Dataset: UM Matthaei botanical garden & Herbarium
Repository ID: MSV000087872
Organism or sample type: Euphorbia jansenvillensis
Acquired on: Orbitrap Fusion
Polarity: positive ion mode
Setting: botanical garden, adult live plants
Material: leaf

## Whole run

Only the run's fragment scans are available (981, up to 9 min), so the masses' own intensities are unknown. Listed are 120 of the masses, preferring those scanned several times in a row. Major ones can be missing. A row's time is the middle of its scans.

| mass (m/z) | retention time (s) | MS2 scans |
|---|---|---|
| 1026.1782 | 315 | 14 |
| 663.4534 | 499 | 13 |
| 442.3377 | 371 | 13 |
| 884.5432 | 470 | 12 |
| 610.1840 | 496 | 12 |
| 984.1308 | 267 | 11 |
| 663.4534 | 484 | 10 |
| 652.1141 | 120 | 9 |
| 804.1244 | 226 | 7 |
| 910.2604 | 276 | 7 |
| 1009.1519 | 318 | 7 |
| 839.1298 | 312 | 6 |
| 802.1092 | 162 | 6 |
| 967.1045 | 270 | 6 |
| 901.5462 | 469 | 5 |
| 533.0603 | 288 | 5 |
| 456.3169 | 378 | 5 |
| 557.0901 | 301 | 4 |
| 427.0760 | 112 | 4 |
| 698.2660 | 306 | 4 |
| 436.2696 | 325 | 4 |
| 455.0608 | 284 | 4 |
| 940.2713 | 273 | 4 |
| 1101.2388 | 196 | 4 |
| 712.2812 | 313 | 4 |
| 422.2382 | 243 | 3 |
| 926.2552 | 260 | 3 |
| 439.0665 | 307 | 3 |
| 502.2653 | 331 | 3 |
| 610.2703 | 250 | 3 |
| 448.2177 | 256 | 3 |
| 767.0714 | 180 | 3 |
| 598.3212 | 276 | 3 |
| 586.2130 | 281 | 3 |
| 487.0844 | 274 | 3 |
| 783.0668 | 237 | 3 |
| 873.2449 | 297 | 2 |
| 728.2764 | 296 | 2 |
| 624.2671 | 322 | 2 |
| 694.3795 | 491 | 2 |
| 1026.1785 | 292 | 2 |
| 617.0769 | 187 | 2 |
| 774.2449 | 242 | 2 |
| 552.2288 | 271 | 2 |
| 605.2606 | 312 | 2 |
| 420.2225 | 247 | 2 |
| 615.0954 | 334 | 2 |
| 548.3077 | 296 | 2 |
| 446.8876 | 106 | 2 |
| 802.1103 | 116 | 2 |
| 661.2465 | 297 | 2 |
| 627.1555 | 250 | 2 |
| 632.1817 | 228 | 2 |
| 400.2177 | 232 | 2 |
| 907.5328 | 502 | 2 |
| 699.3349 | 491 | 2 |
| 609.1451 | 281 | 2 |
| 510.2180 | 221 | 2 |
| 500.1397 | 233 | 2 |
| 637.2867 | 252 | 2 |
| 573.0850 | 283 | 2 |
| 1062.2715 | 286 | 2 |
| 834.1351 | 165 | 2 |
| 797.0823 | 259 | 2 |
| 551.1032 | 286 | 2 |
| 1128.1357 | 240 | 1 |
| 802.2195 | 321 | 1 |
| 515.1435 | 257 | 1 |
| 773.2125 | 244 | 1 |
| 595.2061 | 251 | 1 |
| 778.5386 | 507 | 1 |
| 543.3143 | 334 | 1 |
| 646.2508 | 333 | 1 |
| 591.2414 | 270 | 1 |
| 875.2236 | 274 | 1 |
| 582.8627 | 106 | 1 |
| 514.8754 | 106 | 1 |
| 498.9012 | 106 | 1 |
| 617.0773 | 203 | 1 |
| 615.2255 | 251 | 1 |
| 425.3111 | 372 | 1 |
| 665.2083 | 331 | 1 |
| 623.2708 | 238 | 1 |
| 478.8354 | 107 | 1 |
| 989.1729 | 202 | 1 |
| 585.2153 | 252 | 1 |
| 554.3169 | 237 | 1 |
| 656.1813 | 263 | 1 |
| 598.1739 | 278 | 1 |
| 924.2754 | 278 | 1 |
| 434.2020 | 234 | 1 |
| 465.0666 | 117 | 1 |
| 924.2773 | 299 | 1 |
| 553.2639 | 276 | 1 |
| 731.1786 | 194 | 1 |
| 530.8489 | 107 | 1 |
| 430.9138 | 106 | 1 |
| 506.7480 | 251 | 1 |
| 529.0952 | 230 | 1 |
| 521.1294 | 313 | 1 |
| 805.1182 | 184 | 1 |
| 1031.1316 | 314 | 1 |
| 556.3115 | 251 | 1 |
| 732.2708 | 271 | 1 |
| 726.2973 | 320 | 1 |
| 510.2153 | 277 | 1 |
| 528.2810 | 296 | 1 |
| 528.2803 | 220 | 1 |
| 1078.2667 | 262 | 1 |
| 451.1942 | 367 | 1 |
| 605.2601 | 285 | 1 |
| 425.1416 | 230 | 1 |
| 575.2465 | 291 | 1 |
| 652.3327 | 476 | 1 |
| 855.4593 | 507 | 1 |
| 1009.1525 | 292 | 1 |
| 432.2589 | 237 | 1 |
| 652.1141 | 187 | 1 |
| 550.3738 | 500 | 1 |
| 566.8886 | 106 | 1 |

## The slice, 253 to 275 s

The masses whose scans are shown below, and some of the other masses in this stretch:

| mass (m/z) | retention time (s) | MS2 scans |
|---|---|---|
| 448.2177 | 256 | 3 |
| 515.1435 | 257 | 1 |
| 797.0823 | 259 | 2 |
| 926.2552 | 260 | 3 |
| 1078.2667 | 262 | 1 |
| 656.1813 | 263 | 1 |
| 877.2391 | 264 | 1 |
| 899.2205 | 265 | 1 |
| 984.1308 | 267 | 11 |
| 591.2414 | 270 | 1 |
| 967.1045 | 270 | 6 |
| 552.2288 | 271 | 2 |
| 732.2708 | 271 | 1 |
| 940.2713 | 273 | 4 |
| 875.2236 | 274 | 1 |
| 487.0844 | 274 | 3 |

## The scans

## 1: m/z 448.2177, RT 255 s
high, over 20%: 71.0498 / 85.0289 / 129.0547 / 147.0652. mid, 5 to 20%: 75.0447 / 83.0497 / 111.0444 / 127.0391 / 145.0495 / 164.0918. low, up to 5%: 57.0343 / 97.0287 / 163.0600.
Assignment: Tentatively CC1OC(OC2C(O)C(CO)OC(OCCc3ccccc3)C2O)C(O)C(O)C1O or a related isomer (C20H30O10, [M+NH4]+). Likely class: Organooxygen compounds.
Fragment ions:
- m/z 57.0343 C3H5O+
- m/z 71.0498 C4H7O+
- m/z 75.0447 C3H7O2+
- m/z 83.0497 C5H7O+
- m/z 85.0289 C4H5O2+
- m/z 111.0444 C6H7O2+
- m/z 127.0391 C6H7O3+
- m/z 129.0547 C6H9O3+
- m/z 145.0495 C6H9O4+
- m/z 147.0652 C6H11O4+
- m/z 164.0918 C6H14NO4+

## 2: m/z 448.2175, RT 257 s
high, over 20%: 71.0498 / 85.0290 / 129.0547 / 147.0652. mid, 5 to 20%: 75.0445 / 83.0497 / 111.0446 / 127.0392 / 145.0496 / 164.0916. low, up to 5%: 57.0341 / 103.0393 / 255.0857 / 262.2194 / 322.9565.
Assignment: Tentatively CC1OC(OC2C(O)C(CO)OC(OCCc3ccccc3)C2O)C(O)C(O)C1O or a related isomer (C20H30O10, [M+NH4]+). Likely class: Organooxygen compounds.
Fragment ions:
- m/z 71.0498 C4H7O+
- m/z 75.0445 C3H7O2+
- m/z 83.0497 C5H7O+
- m/z 85.0290 C4H5O2+
- m/z 103.0393 C4H7O3+
- m/z 111.0446 C6H7O2+
- m/z 127.0392 C6H7O3+
- m/z 129.0547 C6H9O3+
- m/z 145.0496 C6H9O4+
- m/z 147.0652 C6H11O4+
- m/z 164.0916 C6H14NO4+

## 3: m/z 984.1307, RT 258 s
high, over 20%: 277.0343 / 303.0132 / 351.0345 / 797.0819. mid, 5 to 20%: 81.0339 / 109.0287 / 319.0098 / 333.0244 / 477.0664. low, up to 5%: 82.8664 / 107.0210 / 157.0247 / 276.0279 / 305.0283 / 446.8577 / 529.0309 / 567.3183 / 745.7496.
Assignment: Composition C42H34NO27+; not identified further. Likely class: Tannins.
Ranked candidates for C42H30O27 [M+NH4]+:
- COC(=O)C(=O)CC1C(=O)OC2C3COC(=O)c4cc(O)c(O)c(O)c4-c4c(cc(O)c(O)c4O)C(=O)OC2C(OC(=O)c2cc(O)c(O)c4c2C1C(=O)O4)C(OC(=O)c1cc(O)c(O)c(O)c1)O3 0.08
- COC(=O)C1(O)C(=O)C2=C3C(=O)OC(C2O)C(C2OC(=O)c4cc(O)c(O)c(O)c4-c4c(cc(O)c(O)c4O)C(=O)OCC2OC(=O)c2cc(O)c(O)c(O)c2)OC(=O)c2cc(O)c(O)c(O)c2C31 0.04
- something else 0.88
Fragment ions:
- m/z 81.0339 C5H5O+
- m/z 109.0287 C6H5O2+
- m/z 277.0343 C13H9O7+
- m/z 305.0283 C14H9O8+
- m/z 333.0244 C15H9O9+
- m/z 351.0345 C15H11O10+
- m/z 477.0664 C21H17O13+
- m/z 797.0819 C35H25O22+

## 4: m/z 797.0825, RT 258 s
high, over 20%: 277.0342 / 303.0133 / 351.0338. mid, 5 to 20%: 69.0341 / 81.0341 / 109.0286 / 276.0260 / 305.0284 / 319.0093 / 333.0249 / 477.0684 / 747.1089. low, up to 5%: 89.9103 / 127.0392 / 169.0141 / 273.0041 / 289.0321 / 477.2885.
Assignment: Composition C35H25O22+; not identified further. Likely class: Tannins.
Fragment ions:
- m/z 69.0341 C4H5O+
- m/z 81.0341 C5H5O+
- m/z 109.0286 C6H5O2+
- m/z 277.0342 C13H9O7+
- m/z 305.0284 C14H9O8+
- m/z 333.0249 C15H9O9+
- m/z 351.0338 C15H11O10+
- m/z 477.0684 C21H17O13+

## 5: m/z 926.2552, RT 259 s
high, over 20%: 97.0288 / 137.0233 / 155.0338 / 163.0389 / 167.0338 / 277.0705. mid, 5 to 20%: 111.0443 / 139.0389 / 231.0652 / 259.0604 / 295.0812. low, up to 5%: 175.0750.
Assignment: Ion C40H48NO24+, likely [M+NH4]+ of C40H44O24; structure open.
Fragment ions:
- m/z 97.0288 C5H5O2+
- m/z 111.0443 C6H7O2+
- m/z 137.0233 C7H5O3+
- m/z 139.0389 C7H7O3+
- m/z 155.0338 C7H7O4+
- m/z 163.0389 C9H7O3+
- m/z 167.0338 C8H7O4+
- m/z 175.0750 C11H11O2+
- m/z 231.0652 C13H11O4+
- m/z 259.0604 C14H11O5+
- m/z 277.0705 C14H13O6+
- m/z 295.0812 C14H15O7+

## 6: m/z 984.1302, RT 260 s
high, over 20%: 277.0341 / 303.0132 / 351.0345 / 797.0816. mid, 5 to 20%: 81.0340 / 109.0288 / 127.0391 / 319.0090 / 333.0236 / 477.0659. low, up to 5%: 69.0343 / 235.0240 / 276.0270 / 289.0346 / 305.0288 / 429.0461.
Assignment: Composition C42H34NO27+; not identified further. Likely class: Tannins.
Ranked candidates for C42H30O27 [M+NH4]+:
- COC(=O)C(=O)CC1C(=O)OC2C3COC(=O)c4cc(O)c(O)c(O)c4-c4c(cc(O)c(O)c4O)C(=O)OC2C(OC(=O)c2cc(O)c(O)c4c2C1C(=O)O4)C(OC(=O)c1cc(O)c(O)c(O)c1)O3 0.08
- COC(=O)C1(O)C(=O)C2=C3C(=O)OC(C2O)C(C2OC(=O)c4cc(O)c(O)c(O)c4-c4c(cc(O)c(O)c4O)C(=O)OCC2OC(=O)c2cc(O)c(O)c(O)c2)OC(=O)c2cc(O)c(O)c(O)c2C31 0.04
- something else 0.88
Fragment ions:
- m/z 69.0343 C4H5O+
- m/z 81.0340 C5H5O+
- m/z 109.0288 C6H5O2+
- m/z 127.0391 C6H7O3+
- m/z 277.0341 C13H9O7+
- m/z 305.0288 C14H9O8+
- m/z 333.0236 C15H9O9+
- m/z 351.0345 C15H11O10+
- m/z 429.0461 C20H13O11+
- m/z 477.0659 C21H17O13+
- m/z 797.0816 C35H25O22+

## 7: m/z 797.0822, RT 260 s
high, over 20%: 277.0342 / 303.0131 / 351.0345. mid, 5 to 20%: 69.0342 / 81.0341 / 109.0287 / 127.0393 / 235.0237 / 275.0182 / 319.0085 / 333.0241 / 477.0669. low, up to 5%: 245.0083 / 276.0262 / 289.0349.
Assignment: Composition C35H25O22+; not identified further. Likely class: Tannins.
Fragment ions:
- m/z 69.0342 C4H5O+
- m/z 81.0341 C5H5O+
- m/z 109.0287 C6H5O2+
- m/z 127.0393 C6H7O3+
- m/z 235.0237 C11H7O6+
- m/z 275.0182 C13H7O7+
- m/z 277.0342 C13H9O7+
- m/z 289.0349 C14H9O7+
- m/z 333.0241 C15H9O9+
- m/z 351.0345 C15H11O10+
- m/z 477.0669 C21H17O13+

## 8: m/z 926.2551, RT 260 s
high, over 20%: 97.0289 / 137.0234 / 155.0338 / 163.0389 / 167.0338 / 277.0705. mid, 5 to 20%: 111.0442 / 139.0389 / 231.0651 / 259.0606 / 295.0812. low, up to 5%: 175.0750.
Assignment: Ion C40H48NO24+, likely [M+NH4]+ of C40H44O24; structure open.
Fragment ions:
- m/z 97.0289 C5H5O2+
- m/z 111.0442 C6H7O2+
- m/z 137.0234 C7H5O3+
- m/z 139.0389 C7H7O3+
- m/z 155.0338 C7H7O4+
- m/z 163.0389 C9H7O3+
- m/z 167.0338 C8H7O4+
- m/z 231.0651 C13H11O4+
- m/z 259.0606 C14H11O5+
- m/z 277.0705 C14H13O6+
- m/z 295.0812 C14H15O7+

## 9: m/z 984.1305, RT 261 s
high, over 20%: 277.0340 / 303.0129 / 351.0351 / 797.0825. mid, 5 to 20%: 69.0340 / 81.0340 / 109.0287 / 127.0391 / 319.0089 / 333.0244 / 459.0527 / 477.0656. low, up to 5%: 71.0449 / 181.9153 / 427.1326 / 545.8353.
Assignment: Composition C42H34NO27+; not identified further. Likely class: Tannins.
Ranked candidates for C42H30O27 [M+NH4]+:
- COC(=O)C(=O)CC1C(=O)OC2C3COC(=O)c4cc(O)c(O)c(O)c4-c4c(cc(O)c(O)c4O)C(=O)OC2C(OC(=O)c2cc(O)c(O)c4c2C1C(=O)O4)C(OC(=O)c1cc(O)c(O)c(O)c1)O3 0.08
- COC(=O)C1(O)C(=O)C2=C3C(=O)OC(C2O)C(C2OC(=O)c4cc(O)c(O)c(O)c4-c4c(cc(O)c(O)c4O)C(=O)OCC2OC(=O)c2cc(O)c(O)c(O)c2)OC(=O)c2cc(O)c(O)c(O)c2C31 0.04
- something else 0.88
Fragment ions:
- m/z 69.0340 C4H5O+
- m/z 81.0340 C5H5O+
- m/z 109.0287 C6H5O2+
- m/z 127.0391 C6H7O3+
- m/z 277.0340 C13H9O7+
- m/z 333.0244 C15H9O9+
- m/z 351.0351 C15H11O10+
- m/z 427.1326 C30H19O3+
- m/z 477.0656 C21H17O13+
- m/z 797.0825 C35H25O22+

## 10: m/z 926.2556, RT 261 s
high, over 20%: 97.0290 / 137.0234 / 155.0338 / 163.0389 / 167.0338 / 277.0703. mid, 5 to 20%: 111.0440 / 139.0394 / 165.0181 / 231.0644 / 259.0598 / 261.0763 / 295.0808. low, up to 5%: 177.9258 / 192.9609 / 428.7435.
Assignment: Ion C40H48NO24+, likely [M+NH4]+ of C40H44O24; structure open.
Fragment ions:
- m/z 97.0290 C5H5O2+
- m/z 111.0440 C6H7O2+
- m/z 137.0234 C7H5O3+
- m/z 139.0394 C7H7O3+
- m/z 155.0338 C7H7O4+
- m/z 163.0389 C9H7O3+
- m/z 165.0181 C8H5O4+
- m/z 167.0338 C8H7O4+
- m/z 231.0644 C13H11O4+
- m/z 259.0598 C14H11O5+
- m/z 261.0763 C14H13O5+
- m/z 277.0703 C14H13O6+
- m/z 295.0808 C14H15O7+

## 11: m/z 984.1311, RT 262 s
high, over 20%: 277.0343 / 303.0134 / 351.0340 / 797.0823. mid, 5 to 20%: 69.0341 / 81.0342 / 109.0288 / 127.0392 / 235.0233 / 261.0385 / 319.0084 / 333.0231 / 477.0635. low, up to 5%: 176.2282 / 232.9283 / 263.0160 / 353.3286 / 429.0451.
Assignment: Composition C42H34NO27+; not identified further. Likely class: Tannins.
Ranked candidates for C42H30O27 [M+NH4]+:
- COC(=O)C(=O)CC1C(=O)OC2C3COC(=O)c4cc(O)c(O)c(O)c4-c4c(cc(O)c(O)c4O)C(=O)OC2C(OC(=O)c2cc(O)c(O)c4c2C1C(=O)O4)C(OC(=O)c1cc(O)c(O)c(O)c1)O3 0.08
- COC(=O)C1(O)C(=O)C2=C3C(=O)OC(C2O)C(C2OC(=O)c4cc(O)c(O)c(O)c4-c4c(cc(O)c(O)c4O)C(=O)OCC2OC(=O)c2cc(O)c(O)c(O)c2)OC(=O)c2cc(O)c(O)c(O)c2C31 0.04
- something else 0.88
Fragment ions:
- m/z 69.0341 C4H5O+
- m/z 81.0342 C5H5O+
- m/z 109.0288 C6H5O2+
- m/z 127.0392 C6H7O3+
- m/z 235.0233 C11H7O6+
- m/z 261.0385 C13H9O6+
- m/z 277.0343 C13H9O7+
- m/z 333.0231 C15H9O9+
- m/z 351.0340 C15H11O10+
- m/z 429.0451 C20H13O11+
- m/z 797.0823 C35H25O22+

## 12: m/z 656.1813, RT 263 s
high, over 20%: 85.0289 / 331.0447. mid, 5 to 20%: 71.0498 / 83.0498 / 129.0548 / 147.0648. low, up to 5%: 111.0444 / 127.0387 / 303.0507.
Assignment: Ion C28H34NO17+, likely [M+NH4]+ of C28H30O17; structure open. Likely class: Tannins.
Fragment ions:
- m/z 71.0498 C4H7O+
- m/z 83.0498 C5H7O+
- m/z 85.0289 C4H5O2+
- m/z 129.0548 C6H9O3+
- m/z 147.0648 C6H11O4+
- m/z 303.0507 C15H11O7+
- m/z 331.0447 C16H11O8+

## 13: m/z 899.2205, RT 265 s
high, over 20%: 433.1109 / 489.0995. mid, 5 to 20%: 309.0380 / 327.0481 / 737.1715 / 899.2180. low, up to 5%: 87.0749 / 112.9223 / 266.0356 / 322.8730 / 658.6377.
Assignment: Ion formula probably C40H44NaO22+. Another ion of the same compound would help confirm this.
Fragment ions:
- m/z 327.0481 C15H12NaO7+
- m/z 899.2180 C40H44NaO22+ precursor

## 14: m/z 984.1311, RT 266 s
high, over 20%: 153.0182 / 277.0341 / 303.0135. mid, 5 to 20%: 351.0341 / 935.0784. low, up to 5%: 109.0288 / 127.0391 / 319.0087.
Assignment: Ion C42H34NO27+, likely [M+NH4]+ of C42H30O27; structure open. Likely class: Tannins.
Ranked candidates for C42H30O27 [M+NH4]+:
- COC(=O)C1(O)C(=O)C2=C3C(=O)OC(C2O)C(C2OC(=O)c4cc(O)c(O)c(O)c4-c4c(cc(O)c(O)c4O)C(=O)OCC2OC(=O)c2cc(O)c(O)c(O)c2)OC(=O)c2cc(O)c(O)c(O)c2C31 0.07
- COC(=O)C(=O)CC1C(=O)OC2C3COC(=O)c4cc(O)c(O)c(O)c4-c4c(cc(O)c(O)c4O)C(=O)OC2C(OC(=O)c2cc(O)c(O)c4c2C1C(=O)O4)C(OC(=O)c1cc(O)c(O)c(O)c1)O3 0.06
- something else 0.87
Fragment ions:
- m/z 153.0182 C7H5O4+
- m/z 277.0341 C13H9O7+
- m/z 351.0341 C15H11O10+
- m/z 935.0784 C41H27O26+

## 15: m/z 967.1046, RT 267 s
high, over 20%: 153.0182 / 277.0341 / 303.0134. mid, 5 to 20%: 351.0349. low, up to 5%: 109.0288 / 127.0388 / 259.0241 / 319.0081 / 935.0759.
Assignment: Appears at about the same time as scan 14, and the two masses fit one molecule, C42H30O27, as [M+NH4]+ there and [M+H]+ here. So this ion is probably C42H31O27+.
Fragment ions:
- m/z 153.0182 C7H5O4+
- m/z 277.0341 C13H9O7+
- m/z 351.0349 C15H11O10+

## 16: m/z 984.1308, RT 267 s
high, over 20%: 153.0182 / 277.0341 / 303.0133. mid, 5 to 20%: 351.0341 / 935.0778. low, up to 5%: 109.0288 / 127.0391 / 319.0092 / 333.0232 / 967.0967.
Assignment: Ion C42H34NO27+, likely [M+NH4]+ of C42H30O27; structure open. Likely class: Tannins.
Ranked candidates for C42H30O27 [M+NH4]+:
- COC(=O)C1(O)C(=O)C2=C3C(=O)OC(C2O)C(C2OC(=O)c4cc(O)c(O)c(O)c4-c4c(cc(O)c(O)c4O)C(=O)OCC2OC(=O)c2cc(O)c(O)c(O)c2)OC(=O)c2cc(O)c(O)c(O)c2C31 0.07
- COC(=O)C(=O)CC1C(=O)OC2C3COC(=O)c4cc(O)c(O)c(O)c4-c4c(cc(O)c(O)c4O)C(=O)OC2C(OC(=O)c2cc(O)c(O)c4c2C1C(=O)O4)C(OC(=O)c1cc(O)c(O)c(O)c1)O3 0.06
- something else 0.87
Fragment ions:
- m/z 153.0182 C7H5O4+
- m/z 277.0341 C13H9O7+
- m/z 351.0341 C15H11O10+
- m/z 935.0778 C41H27O26+

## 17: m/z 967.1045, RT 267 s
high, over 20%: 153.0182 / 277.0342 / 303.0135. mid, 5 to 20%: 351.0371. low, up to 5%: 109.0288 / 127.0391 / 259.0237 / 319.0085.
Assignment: Elutes with scan 14, and together they fit one molecule, C42H30O27, as [M+NH4]+ there and [M+H]+ here. The ion is then C42H31O27+.
Fragment ions:
- m/z 153.0182 C7H5O4+
- m/z 277.0342 C13H9O7+

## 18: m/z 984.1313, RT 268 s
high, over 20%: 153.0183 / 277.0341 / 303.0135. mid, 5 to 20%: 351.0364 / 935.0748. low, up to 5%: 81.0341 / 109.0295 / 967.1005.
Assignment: Ion C42H34NO27+, likely [M+NH4]+ of C42H30O27; structure open. Likely class: Tannins.
Ranked candidates for C42H30O27 [M+NH4]+:
- COC(=O)C1(O)C(=O)C2=C3C(=O)OC(C2O)C(C2OC(=O)c4cc(O)c(O)c(O)c4-c4c(cc(O)c(O)c4O)C(=O)OCC2OC(=O)c2cc(O)c(O)c(O)c2)OC(=O)c2cc(O)c(O)c(O)c2C31 0.07
- COC(=O)C(=O)CC1C(=O)OC2C3COC(=O)c4cc(O)c(O)c(O)c4-c4c(cc(O)c(O)c4O)C(=O)OC2C(OC(=O)c2cc(O)c(O)c4c2C1C(=O)O4)C(OC(=O)c1cc(O)c(O)c(O)c1)O3 0.06
- something else 0.87
Fragment ions:
- m/z 153.0183 C7H5O4+
- m/z 277.0341 C13H9O7+
- m/z 351.0364 C15H11O10+
- m/z 935.0748 C41H27O26+

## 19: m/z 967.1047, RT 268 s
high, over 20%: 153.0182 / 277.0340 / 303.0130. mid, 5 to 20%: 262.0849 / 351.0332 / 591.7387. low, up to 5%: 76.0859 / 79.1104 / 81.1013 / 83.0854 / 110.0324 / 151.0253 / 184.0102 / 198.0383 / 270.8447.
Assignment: Elutes with scan 14, and the two masses fit one molecule, C42H30O27, as [M+NH4]+ there and [M+H]+ here. So this ion is probably C42H31O27+.
Fragment ions:
- m/z 153.0182 C7H5O4+
- m/z 277.0340 C13H9O7+
- m/z 351.0332 C15H11O10+

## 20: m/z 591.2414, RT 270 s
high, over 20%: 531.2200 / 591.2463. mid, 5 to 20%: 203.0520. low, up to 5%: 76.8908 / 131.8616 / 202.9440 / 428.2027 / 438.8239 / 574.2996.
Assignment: Ion formula probably C28H40NaO12+.
Fragment ions:
- m/z 203.0520 C6H12NaO6+
- m/z 531.2200 C26H36NaO10+ (C2H4O2 lost)
- m/z 591.2463 C28H40NaO12+ precursor

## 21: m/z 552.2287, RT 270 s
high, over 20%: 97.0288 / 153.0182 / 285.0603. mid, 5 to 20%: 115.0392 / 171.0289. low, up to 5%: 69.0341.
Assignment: Ion C23H38NO14+, likely [M+NH4]+ of C23H34O14; structure open.
Fragment ions:
- m/z 69.0341 C4H5O+
- m/z 97.0288 C5H5O2+
- m/z 115.0392 C5H7O3+
- m/z 153.0182 C7H5O4+
- m/z 171.0289 C7H7O5+
- m/z 285.0603 C12H13O8+

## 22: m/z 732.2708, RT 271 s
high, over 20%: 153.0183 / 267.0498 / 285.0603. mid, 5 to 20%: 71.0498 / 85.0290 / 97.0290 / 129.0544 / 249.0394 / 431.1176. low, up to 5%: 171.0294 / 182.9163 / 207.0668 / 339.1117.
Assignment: Ion formula probably C32H46NO18+.
Ranked candidates for C32H42O18 [M+NH4]+:
- CCC(C)C(=O)c1c(O)c(C)c(OC2OC(COC(=O)c3cc(O)c(O)c(O)c3)C(O)C(O)C2O)c(C)c1OC1OC(CO)C(O)C(O)C1O 0.10
- Cc1c(O)c(C(=O)CC(C)C)c(OC2OC(COC(=O)c3cc(O)c(O)c(O)c3)C(O)C(O)C2O)c(C)c1OC1OC(CO)C(O)C(O)C1O 0.07
- Cc1c(O)c(C(=O)CC(C)C)c(OC2OC(CO)C(O)C(O)C2O)c(C)c1OC1OC(COC(=O)c2cc(O)c(O)c(O)c2)C(O)C(O)C1O 0.06
- something else 0.77
Fragment ions:
- m/z 71.0498 C4H7O+
- m/z 85.0290 C4H5O2+
- m/z 97.0290 C5H5O2+
- m/z 129.0544 C6H9O3+
- m/z 153.0183 C7H5O4+
- m/z 171.0294 C7H7O5+
- m/z 249.0394 C12H9O6+
- m/z 267.0498 C12H11O7+
- m/z 285.0603 C12H13O8+
- m/z 431.1176 C18H23O12+

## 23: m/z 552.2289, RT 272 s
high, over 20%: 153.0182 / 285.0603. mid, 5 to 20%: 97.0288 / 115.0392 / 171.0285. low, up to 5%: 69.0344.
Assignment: Ion C23H38NO14+, likely [M+NH4]+ of C23H34O14; structure open.
Fragment ions:
- m/z 97.0288 C5H5O2+
- m/z 115.0392 C5H7O3+
- m/z 153.0182 C7H5O4+
- m/z 171.0285 C7H7O5+
- m/z 285.0603 C12H13O8+

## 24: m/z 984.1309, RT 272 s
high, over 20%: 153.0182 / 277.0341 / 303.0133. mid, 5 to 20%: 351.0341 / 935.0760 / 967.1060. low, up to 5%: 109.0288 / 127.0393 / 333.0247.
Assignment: Ion C42H34NO27+, likely [M+NH4]+ of C42H30O27; structure open. Likely class: Tannins.
Ranked candidates for C42H30O27 [M+NH4]+:
- COC(=O)C1(O)C(=O)C2=C3C(=O)OC(C2O)C(C2OC(=O)c4cc(O)c(O)c(O)c4-c4c(cc(O)c(O)c4O)C(=O)OCC2OC(=O)c2cc(O)c(O)c(O)c2)OC(=O)c2cc(O)c(O)c(O)c2C31 0.07
- COC(=O)C(=O)CC1C(=O)OC2C3COC(=O)c4cc(O)c(O)c(O)c4-c4c(cc(O)c(O)c4O)C(=O)OC2C(OC(=O)c2cc(O)c(O)c4c2C1C(=O)O4)C(OC(=O)c1cc(O)c(O)c(O)c1)O3 0.06
- something else 0.87
Fragment ions:
- m/z 153.0182 C7H5O4+
- m/z 277.0341 C13H9O7+
- m/z 351.0341 C15H11O10+
- m/z 935.0760 C41H27O26+
- m/z 967.1060 C42H31O27+ (NH3 lost)

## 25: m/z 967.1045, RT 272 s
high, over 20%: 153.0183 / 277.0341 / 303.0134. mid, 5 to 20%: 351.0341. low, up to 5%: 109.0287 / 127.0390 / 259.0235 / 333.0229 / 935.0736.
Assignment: Elutes with scan 14, and the two masses fit one molecule, C42H30O27, as [M+NH4]+ there and [M+H]+ here. That would make the ion C42H31O27+.
Fragment ions:
- m/z 153.0183 C7H5O4+
- m/z 277.0341 C13H9O7+
- m/z 333.0229 C15H9O9+
- m/z 351.0341 C15H11O10+

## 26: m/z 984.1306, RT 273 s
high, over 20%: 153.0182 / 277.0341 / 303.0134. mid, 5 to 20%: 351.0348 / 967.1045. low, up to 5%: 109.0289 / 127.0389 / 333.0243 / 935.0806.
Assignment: Ion C42H34NO27+, likely [M+NH4]+ of C42H30O27; structure open. Likely class: Tannins.
Ranked candidates for C42H30O27 [M+NH4]+:
- COC(=O)C1(O)C(=O)C2=C3C(=O)OC(C2O)C(C2OC(=O)c4cc(O)c(O)c(O)c4-c4c(cc(O)c(O)c4O)C(=O)OCC2OC(=O)c2cc(O)c(O)c(O)c2)OC(=O)c2cc(O)c(O)c(O)c2C31 0.07
- COC(=O)C(=O)CC1C(=O)OC2C3COC(=O)c4cc(O)c(O)c(O)c4-c4c(cc(O)c(O)c4O)C(=O)OC2C(OC(=O)c2cc(O)c(O)c4c2C1C(=O)O4)C(OC(=O)c1cc(O)c(O)c(O)c1)O3 0.06
- something else 0.87
Fragment ions:
- m/z 153.0182 C7H5O4+
- m/z 277.0341 C13H9O7+
- m/z 351.0348 C15H11O10+
- m/z 935.0806 C41H27O26+
- m/z 967.1045 C42H31O27+ (NH3 lost)

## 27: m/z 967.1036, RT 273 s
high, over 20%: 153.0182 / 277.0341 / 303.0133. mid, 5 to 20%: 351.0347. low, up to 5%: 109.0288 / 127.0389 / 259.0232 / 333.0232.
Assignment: Elutes with scan 14, and the two masses fit one molecule, C42H30O27, as [M+NH4]+ there and [M+H]+ here. So this ion is probably C42H31O27+.
Fragment ions:
- m/z 153.0182 C7H5O4+
- m/z 277.0341 C13H9O7+
- m/z 351.0347 C15H11O10+

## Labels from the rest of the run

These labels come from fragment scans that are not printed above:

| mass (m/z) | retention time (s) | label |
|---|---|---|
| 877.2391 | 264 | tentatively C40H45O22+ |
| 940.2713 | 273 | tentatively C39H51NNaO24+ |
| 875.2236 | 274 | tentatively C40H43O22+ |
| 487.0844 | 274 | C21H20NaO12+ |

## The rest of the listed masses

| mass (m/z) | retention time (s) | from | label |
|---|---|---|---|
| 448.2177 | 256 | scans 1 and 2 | tentatively CC1OC(OC2C(O)C(CO)OC(OCCc3ccccc3)C2O)C(O)C(O)C1O or an isomer, C20H30O10 [M+NH4]+ |
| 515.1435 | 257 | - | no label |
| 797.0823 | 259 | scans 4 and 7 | C35H25O22+ |
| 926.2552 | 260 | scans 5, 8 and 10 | probably C40H44O24 [M+NH4]+ |
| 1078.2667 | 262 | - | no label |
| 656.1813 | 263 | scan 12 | probably C28H30O17 [M+NH4]+ |
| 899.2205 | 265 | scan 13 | tentatively C40H44NaO22+ |
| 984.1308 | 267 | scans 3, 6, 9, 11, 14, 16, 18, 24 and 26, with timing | probably [M+NH4]+ of the molecule that gives 967.1045 (C42H30O27) |
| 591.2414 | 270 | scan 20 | tentatively C28H40NaO12+ |
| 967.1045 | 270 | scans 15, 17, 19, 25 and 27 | probably C42H30O27 [M+H]+ |
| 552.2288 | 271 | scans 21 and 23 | probably C23H34O14 [M+NH4]+ |
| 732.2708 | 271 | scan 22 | tentatively C32H46NO18+ |

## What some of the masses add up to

- At 270 s, 2 masses probably come from one molecule, C42H30O27: 967.1045 [M+H]+ and 984.1308 [M+NH4]+.